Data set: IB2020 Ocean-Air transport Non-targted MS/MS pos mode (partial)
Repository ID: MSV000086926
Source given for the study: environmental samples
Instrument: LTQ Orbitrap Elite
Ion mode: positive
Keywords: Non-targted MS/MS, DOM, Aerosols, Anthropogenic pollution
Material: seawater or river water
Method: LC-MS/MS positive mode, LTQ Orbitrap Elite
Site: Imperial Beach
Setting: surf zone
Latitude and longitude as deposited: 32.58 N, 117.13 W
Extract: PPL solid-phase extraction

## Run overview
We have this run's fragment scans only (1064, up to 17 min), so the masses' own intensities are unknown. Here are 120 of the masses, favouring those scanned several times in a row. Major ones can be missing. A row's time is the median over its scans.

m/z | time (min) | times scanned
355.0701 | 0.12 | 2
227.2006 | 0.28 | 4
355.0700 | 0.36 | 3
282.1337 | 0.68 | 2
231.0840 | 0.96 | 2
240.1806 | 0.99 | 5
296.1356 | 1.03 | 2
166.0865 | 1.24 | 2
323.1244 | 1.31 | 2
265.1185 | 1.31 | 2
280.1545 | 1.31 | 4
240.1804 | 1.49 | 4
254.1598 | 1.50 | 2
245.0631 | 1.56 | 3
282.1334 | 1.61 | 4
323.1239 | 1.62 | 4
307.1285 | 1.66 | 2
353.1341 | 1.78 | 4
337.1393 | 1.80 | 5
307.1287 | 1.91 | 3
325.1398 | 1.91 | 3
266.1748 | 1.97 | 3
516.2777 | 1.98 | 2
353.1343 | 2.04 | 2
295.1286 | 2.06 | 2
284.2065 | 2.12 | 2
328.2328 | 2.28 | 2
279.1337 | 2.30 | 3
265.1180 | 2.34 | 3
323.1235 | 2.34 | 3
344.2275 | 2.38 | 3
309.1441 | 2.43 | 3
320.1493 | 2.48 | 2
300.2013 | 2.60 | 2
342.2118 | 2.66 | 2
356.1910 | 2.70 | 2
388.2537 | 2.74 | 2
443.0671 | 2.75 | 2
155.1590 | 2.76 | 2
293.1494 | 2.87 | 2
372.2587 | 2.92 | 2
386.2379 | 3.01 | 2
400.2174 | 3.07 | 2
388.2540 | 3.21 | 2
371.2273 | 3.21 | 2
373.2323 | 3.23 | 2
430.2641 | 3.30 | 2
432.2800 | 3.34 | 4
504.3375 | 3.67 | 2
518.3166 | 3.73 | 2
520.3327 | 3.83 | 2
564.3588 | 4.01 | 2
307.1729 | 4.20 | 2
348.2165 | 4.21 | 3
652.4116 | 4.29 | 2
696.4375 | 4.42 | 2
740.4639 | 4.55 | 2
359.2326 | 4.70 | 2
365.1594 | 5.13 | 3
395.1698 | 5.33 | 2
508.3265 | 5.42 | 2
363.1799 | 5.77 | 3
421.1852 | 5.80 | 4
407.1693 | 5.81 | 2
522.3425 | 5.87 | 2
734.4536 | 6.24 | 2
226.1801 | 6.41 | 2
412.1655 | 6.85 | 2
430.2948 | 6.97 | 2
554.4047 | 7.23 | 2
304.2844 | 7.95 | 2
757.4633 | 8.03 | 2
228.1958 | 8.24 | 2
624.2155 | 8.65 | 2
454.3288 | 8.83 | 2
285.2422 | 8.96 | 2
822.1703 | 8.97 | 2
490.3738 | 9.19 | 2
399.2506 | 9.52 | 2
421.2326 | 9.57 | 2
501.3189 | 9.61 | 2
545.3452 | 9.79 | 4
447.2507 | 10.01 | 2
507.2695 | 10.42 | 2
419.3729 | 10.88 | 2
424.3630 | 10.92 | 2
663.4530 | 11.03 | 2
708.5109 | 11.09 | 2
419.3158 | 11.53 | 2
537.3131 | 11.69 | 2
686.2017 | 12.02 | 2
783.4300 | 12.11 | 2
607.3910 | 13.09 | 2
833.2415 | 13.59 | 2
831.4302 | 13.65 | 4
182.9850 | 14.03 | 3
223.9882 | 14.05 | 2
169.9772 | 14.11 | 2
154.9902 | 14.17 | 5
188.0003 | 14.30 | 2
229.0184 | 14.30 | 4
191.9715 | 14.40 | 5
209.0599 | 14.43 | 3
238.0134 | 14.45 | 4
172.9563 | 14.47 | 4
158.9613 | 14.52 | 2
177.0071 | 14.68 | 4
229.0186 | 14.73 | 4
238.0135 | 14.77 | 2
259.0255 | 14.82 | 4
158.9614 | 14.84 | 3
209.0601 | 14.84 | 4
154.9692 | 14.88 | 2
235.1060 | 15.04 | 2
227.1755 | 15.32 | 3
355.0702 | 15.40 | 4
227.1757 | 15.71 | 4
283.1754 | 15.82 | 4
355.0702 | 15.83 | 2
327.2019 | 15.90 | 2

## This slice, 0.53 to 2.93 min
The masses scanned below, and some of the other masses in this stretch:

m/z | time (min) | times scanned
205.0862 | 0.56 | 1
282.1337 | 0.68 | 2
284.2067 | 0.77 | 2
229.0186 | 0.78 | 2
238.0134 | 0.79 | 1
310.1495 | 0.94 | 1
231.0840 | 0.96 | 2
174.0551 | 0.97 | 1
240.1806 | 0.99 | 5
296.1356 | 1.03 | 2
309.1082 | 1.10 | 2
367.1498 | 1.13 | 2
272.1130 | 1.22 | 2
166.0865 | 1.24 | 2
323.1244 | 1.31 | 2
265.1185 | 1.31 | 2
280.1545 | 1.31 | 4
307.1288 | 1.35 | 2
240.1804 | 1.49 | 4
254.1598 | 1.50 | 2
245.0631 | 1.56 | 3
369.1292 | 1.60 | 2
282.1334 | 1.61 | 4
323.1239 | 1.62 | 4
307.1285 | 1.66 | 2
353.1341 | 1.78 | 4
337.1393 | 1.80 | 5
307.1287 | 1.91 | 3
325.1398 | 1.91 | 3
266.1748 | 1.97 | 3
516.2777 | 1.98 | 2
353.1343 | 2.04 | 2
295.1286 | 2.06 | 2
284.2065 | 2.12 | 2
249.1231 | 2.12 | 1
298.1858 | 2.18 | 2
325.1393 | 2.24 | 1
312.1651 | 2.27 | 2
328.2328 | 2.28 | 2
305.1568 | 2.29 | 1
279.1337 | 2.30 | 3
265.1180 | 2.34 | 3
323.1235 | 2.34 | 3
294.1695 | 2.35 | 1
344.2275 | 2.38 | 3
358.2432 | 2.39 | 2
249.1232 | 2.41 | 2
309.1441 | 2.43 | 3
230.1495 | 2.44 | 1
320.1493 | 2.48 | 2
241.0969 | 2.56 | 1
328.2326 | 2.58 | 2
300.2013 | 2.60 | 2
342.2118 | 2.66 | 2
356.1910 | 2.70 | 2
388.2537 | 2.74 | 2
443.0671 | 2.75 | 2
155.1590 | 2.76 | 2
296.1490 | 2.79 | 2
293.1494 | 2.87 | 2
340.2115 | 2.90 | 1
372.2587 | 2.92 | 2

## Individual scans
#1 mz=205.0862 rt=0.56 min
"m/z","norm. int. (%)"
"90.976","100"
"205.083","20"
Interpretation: Best ion formula, uncertain: C12H13O3+. A better scan would help confirm this. Much of the strong signal is not assigned to this ion.

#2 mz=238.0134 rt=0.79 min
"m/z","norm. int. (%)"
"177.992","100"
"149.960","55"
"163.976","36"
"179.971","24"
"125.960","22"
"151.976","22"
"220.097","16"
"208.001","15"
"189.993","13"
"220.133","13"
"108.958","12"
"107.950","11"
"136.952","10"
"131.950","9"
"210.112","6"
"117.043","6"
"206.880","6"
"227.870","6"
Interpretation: Likely inorganic or metal-containing ion. Estimated probability 0.80.

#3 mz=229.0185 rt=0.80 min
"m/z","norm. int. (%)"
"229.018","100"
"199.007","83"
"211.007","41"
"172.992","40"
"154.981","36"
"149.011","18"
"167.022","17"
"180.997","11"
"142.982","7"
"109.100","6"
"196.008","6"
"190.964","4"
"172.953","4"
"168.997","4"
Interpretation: Losses from the precursor: H2O to 211.007, CH2O to 199.007.

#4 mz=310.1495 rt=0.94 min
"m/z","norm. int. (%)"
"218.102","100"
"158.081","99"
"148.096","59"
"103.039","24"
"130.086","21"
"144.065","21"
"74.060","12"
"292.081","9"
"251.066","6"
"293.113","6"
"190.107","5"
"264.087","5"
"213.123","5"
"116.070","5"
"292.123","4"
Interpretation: C12H24NO8+; most likely C12H23NO8 as [M+H]+. No structure assigned. Estimated probability 0.90.
Structure candidates for C12H23NO8 [M+H]+, most likely first: COC1OC(CC2(CO)NCC(O)C2O)C(O)C(O)C1O (7%); COC1OC(CN2CC(O)C(O)C2CO)C(O)C(O)C1O (5%); not listed (88%)
Peak formulas, by exact mass: m/z 74.060 C3H8NO+; m/z 103.039 C4H7O3+; m/z 116.070 C5H10NO2+; m/z 130.086 C6H12NO2+; m/z 144.065 C6H10NO3+; m/z 148.096 C6H14NO3+; m/z 158.081 C7H12NO3+; m/z 190.107 C8H16NO4+; m/z 218.102 C9H16NO5+

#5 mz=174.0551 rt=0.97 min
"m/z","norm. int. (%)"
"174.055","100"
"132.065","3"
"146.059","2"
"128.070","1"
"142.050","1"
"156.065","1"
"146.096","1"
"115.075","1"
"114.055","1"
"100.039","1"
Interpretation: Best ion formula, uncertain: C10H8NO2+.

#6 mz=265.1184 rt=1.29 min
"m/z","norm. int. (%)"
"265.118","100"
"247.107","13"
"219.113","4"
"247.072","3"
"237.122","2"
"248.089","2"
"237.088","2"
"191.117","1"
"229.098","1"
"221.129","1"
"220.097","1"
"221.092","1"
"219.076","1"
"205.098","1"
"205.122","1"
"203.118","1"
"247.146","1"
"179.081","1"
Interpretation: Ion formula C13H17N2O4+; adduct and structure open. A better scan would help confirm this. Estimated probability 0.96.
Peak formulas, by exact mass: m/z 179.081 C9H11N2O2+; m/z 191.117 C11H15N2O+; m/z 219.076 C11H11N2O3+; m/z 220.097 C12H14NO3+; m/z 221.092 C11H13N2O3+; m/z 237.122 C12H17N2O3+; m/z 247.107 C13H15N2O3+; m/z 265.118 C13H17N2O4+ precursor

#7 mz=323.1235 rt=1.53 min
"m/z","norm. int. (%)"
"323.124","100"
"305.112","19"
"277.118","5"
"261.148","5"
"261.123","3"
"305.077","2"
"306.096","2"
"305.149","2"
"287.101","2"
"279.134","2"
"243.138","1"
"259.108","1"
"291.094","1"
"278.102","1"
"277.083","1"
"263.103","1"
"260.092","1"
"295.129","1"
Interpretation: Ion formula C15H19N2O6+; adduct and structure open. A better scan would help confirm this. Estimated probability 0.98.
Peak formulas, by exact mass: m/z 261.123 C14H17N2O3+; m/z 277.118 C14H17N2O4+; m/z 278.102 C14H16NO5+; m/z 287.101 C15H15N2O4+; m/z 305.112 C15H17N2O5+; m/z 306.096 C15H16NO6+; m/z 323.124 C15H19N2O6+ precursor

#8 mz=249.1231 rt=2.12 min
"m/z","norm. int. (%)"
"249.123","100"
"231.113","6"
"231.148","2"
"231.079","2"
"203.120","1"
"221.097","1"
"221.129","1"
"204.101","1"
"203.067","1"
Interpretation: C13H17N2O3+; most likely C13H16N2O3 as [M+H]+. No structure assigned. Estimated probability 0.70.
Peak formulas, by exact mass: m/z 204.101 C12H14NO2+; m/z 231.113 C13H15N2O2+; m/z 249.123 C13H17N2O3+ precursor

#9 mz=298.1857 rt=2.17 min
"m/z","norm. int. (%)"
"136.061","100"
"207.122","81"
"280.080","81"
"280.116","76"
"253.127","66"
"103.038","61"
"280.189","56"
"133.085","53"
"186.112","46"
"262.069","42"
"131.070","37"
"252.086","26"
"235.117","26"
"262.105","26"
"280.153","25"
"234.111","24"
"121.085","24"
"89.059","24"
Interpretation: Ion formula C12H28NO7+; adduct and structure open. A better scan would help confirm this.

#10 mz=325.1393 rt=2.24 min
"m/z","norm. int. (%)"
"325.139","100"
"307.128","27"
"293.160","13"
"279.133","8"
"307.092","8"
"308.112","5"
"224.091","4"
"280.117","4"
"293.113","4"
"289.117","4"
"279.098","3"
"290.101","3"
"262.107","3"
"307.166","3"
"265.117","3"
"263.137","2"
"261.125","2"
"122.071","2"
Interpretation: C15H21N2O6+; most likely C15H20N2O6 as [M+H]+. No structure assigned. Estimated probability 0.77.
Peak formulas, by exact mass: m/z 224.091 C11H14NO4+; m/z 262.107 C14H16NO4+; m/z 263.137 C14H19N2O3+; m/z 265.117 C13H17N2O4+; m/z 279.133 C14H19N2O4+; m/z 280.117 C14H18NO5+; m/z 289.117 C15H17N2O4+; m/z 290.101 C15H16NO5+; m/z 293.113 C14H17N2O5+; m/z 307.128 C15H19N2O5+; m/z 308.112 C15H18NO6+; m/z 325.139 C15H21N2O6+ precursor

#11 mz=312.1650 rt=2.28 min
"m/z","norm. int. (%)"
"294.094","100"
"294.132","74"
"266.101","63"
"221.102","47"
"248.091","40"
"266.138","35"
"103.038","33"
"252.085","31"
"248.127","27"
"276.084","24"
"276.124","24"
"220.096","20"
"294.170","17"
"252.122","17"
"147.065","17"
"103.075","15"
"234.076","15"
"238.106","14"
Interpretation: Best ion formula, uncertain: C12H26NO8+. A better scan would help confirm this.

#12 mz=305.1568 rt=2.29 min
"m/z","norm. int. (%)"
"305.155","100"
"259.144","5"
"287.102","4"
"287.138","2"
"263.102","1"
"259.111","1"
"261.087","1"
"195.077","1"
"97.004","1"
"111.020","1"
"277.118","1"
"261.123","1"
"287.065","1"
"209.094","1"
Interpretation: Ion formula C12H26NaO7+; adduct and structure open. Another ion of the same compound would help confirm this.

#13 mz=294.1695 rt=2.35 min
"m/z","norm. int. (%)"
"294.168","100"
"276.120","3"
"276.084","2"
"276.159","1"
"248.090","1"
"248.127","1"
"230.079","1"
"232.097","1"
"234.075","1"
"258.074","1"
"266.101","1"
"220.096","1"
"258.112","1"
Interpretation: Best ion formula, uncertain: C16H24NO4+. Another ion of the same compound would help confirm this.

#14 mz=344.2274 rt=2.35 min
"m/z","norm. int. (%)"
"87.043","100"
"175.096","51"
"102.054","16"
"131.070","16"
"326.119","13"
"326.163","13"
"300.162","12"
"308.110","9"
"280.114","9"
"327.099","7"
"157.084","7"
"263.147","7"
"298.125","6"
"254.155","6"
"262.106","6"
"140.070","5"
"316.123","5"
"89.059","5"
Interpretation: Best ion formula, uncertain: C14H34NO8+. Estimated probability 0.50.
Peak formulas, by exact mass: m/z 87.043 C4H7O2+; m/z 89.059 C4H9O2+; m/z 131.070 C6H11O3+; m/z 157.084 C8H13O3+; m/z 175.096 C8H15O4+

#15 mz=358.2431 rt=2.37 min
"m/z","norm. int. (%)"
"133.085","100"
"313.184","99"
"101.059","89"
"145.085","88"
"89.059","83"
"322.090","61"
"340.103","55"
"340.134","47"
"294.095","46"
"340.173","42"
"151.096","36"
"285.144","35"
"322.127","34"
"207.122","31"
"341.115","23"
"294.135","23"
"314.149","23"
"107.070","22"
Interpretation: Best ion formula, uncertain: C15H36NO8+. A better scan would help confirm this.

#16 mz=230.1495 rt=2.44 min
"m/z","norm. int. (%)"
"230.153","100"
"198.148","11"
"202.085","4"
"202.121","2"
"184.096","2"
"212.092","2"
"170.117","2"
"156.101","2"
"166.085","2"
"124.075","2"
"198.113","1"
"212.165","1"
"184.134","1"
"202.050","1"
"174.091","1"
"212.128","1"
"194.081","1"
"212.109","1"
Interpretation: By mass alone: 170.117 C9H16NO2+, 156.101 C8H14NO2+.

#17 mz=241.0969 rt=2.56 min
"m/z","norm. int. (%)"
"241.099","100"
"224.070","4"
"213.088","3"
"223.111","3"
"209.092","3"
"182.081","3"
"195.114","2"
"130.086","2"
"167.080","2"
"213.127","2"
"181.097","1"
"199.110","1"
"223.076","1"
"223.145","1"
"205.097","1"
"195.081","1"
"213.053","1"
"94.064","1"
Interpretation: Losses from the precursor: NH3 to 224.070. By mass alone: 94.064 C6H8N+.

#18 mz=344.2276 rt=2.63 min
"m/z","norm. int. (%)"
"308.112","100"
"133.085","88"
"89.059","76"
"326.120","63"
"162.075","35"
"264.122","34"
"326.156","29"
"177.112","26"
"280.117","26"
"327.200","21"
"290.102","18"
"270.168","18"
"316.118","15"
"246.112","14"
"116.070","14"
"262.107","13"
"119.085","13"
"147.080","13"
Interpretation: Ion formula C14H34NO8+; adduct and structure open.

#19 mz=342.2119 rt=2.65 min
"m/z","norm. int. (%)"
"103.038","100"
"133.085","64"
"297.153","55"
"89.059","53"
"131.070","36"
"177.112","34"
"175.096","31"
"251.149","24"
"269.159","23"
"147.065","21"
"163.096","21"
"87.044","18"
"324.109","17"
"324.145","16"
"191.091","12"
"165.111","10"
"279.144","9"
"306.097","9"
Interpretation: [M+NH4]+ of C14H28O8; a weak lead is CCOC(=O)COCCOCCOCCOCCOCCO or something close to it. Estimated probability 0.51.
Structure candidates for C14H28O8 [M+NH4]+, most likely first: CCOC(=O)COCCOCCOCCOCCOCCO (42%); not listed (58%)
Peak formulas, by exact mass: m/z 87.044 C4H7O2+; m/z 89.059 C4H9O2+; m/z 103.038 C4H7O3+; m/z 131.070 C6H11O3+; m/z 133.085 C6H13O3+; m/z 147.065 C6H11O4+; m/z 163.096 C7H15O4+; m/z 165.111 C7H17O4+; m/z 175.096 C8H15O4+; m/z 177.112 C8H17O4+; m/z 251.149 C11H23O6+; m/z 269.159 C11H25O7+; m/z 279.144 C12H23O7+; m/z 297.153 C12H25O8+

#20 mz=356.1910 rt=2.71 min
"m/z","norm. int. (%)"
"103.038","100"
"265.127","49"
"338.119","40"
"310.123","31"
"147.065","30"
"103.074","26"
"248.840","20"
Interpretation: C14H30NO9+; most likely C14H26O9 as [M+NH4]+. No structure assigned. A better scan would help confirm this. Estimated probability 0.75.
Structure candidates for C14H26O9 [M+NH4]+, most likely first: CCOC(=O)COCCOCCOCCOCCOCC(=O)O (15%); not listed (85%)
Peak formulas, by exact mass: m/z 103.038 C4H7O3+; m/z 103.074 C5H11O2+; m/z 147.065 C6H11O4+; m/z 265.127 C11H21O7+

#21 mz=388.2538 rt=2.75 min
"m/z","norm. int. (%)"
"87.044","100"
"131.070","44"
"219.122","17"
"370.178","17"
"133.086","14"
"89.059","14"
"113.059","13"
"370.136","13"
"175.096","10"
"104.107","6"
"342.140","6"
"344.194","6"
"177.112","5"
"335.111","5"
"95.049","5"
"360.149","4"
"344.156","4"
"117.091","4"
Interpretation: [M+NH4]+ of C16H34O9; a weak lead is Octaethylene glycol, OCCOCCOCCOCCOCCOCCOCCOCCO or something close to it. Estimated probability 0.63.
Structure candidates for C16H34O9 [M+NH4]+, most likely first: Octaethylene glycol, OCCOCCOCCOCCOCCOCCOCCOCCO (37%); not listed (63%)
Peak formulas, by exact mass: m/z 87.044 C4H7O2+; m/z 89.059 C4H9O2+; m/z 95.049 C6H7O+; m/z 113.059 C6H9O2+; m/z 117.091 C6H13O2+; m/z 131.070 C6H11O3+; m/z 133.086 C6H13O3+; m/z 175.096 C8H15O4+; m/z 177.112 C8H17O4+

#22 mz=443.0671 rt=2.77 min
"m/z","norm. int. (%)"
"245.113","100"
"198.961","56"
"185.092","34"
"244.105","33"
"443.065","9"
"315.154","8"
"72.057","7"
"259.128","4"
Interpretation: Candidate ion formulas, none certain: C18H20ClN2O7S+, score 0.12.

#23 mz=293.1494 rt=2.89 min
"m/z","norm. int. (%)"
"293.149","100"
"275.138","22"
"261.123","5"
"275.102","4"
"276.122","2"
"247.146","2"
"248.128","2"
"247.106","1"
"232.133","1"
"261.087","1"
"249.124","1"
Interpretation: Tentatively Epiderstatin, CC1CC(C)C(O)=NC1=CC(=O)CC1CC(=O)N=C(O)C1 (C15H20N2O4, [M+H]+). Estimated probability 0.56.
Structure candidates for C15H20N2O4 [M+H]+, most likely first: Epiderstatin, CC1CC(C)C(O)=NC1=CC(=O)CC1CC(=O)N=C(O)C1 (56%); CC1(C)CC(=N)C(=C(O)CC2CC(=O)NC(=O)C2)C(=O)C1 (3%); not listed (41%)
Peak formulas, by exact mass: m/z 232.133 C14H18NO2+; m/z 247.106 C13H15N2O3+; m/z 248.128 C14H18NO3+; m/z 261.123 C14H17N2O3+; m/z 275.138 C15H19N2O3+; m/z 276.122 C15H18NO4+; m/z 293.149 C15H21N2O4+ precursor

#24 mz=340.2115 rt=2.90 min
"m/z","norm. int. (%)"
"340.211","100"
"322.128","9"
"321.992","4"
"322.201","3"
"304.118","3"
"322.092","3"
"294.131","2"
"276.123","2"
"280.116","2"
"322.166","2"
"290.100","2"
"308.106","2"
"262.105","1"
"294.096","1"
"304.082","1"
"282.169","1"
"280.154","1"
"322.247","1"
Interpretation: Reads as calcium adduct ion (CaC12H34N3O5+). Estimated probability 0.52.

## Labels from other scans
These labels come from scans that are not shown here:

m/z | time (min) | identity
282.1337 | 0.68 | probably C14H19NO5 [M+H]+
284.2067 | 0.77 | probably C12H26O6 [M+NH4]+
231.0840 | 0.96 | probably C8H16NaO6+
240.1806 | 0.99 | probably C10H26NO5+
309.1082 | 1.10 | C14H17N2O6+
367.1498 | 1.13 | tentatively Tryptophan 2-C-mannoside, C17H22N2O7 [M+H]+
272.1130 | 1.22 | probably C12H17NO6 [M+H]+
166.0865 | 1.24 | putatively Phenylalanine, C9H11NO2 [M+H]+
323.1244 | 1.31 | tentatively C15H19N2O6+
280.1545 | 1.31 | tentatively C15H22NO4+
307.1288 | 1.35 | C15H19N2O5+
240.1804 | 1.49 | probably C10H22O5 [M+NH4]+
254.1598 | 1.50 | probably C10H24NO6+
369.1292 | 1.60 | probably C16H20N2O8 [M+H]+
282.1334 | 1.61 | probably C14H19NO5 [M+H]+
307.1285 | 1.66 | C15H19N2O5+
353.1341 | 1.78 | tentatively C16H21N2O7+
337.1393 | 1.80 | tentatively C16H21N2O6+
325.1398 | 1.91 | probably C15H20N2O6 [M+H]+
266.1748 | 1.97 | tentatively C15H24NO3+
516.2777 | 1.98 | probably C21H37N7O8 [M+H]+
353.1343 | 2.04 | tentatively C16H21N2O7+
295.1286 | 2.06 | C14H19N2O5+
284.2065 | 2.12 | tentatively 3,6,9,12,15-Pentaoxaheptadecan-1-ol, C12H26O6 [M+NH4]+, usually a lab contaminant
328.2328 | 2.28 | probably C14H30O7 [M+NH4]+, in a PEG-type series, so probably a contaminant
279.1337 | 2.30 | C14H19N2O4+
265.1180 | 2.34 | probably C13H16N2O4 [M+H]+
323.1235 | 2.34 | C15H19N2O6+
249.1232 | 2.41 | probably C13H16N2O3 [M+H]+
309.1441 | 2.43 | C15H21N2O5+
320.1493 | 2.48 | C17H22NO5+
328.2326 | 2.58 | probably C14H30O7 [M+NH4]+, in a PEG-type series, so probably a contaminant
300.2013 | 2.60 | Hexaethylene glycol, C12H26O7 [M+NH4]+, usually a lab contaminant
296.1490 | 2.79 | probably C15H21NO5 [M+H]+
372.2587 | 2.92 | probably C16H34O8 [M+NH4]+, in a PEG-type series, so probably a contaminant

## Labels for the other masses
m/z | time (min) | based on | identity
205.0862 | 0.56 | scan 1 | tentatively C12H13O3+ (the spectrum may be mixed)
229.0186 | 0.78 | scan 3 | no label
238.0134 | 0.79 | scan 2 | probably an inorganic or metal-containing ion
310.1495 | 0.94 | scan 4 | probably C12H23NO8 [M+H]+
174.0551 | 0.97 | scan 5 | tentatively C10H8NO2+
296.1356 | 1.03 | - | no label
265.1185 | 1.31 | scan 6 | probably C13H17N2O4+
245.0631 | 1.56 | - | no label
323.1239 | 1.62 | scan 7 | probably C15H19N2O6+
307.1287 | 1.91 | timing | probably [M+H-H2O]+ of the molecule that gives 325.1398 (C15H20N2O6)
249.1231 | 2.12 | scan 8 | probably C13H16N2O3 [M+H]+
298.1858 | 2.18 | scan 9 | probably C12H28NO7+, in a PEG-type series, so probably a contaminant
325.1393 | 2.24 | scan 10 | probably C15H20N2O6 [M+H]+
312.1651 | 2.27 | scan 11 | tentatively C12H26NO8+
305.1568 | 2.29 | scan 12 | probably C12H26NaO7+
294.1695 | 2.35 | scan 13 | tentatively C16H24NO4+
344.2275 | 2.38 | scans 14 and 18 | tentatively C14H34NO8+, in a PEG-type series, so probably a contaminant
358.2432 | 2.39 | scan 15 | tentatively C15H36NO8+
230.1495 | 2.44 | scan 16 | no label
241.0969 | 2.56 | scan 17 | no label
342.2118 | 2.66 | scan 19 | tentatively CCOC(=O)COCCOCCOCCOCCOCCO or an isomer, C14H28O8 [M+NH4]+, usually a lab contaminant
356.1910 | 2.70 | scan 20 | probably C14H26O9 [M+NH4]+
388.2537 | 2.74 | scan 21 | tentatively Octaethylene glycol or an isomer, C16H34O9 [M+NH4]+, usually a lab contaminant
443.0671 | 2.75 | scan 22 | no label
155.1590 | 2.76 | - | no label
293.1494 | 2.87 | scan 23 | tentatively Epiderstatin, C15H20N2O4 [M+H]+
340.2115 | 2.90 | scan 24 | probably a calcium adduct ion

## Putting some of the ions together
- At 1.91 min, 2 masses probably come from one molecule, C15H20N2O6: 325.1398 [M+H]+ and 307.1287 [M+H-H2O]+.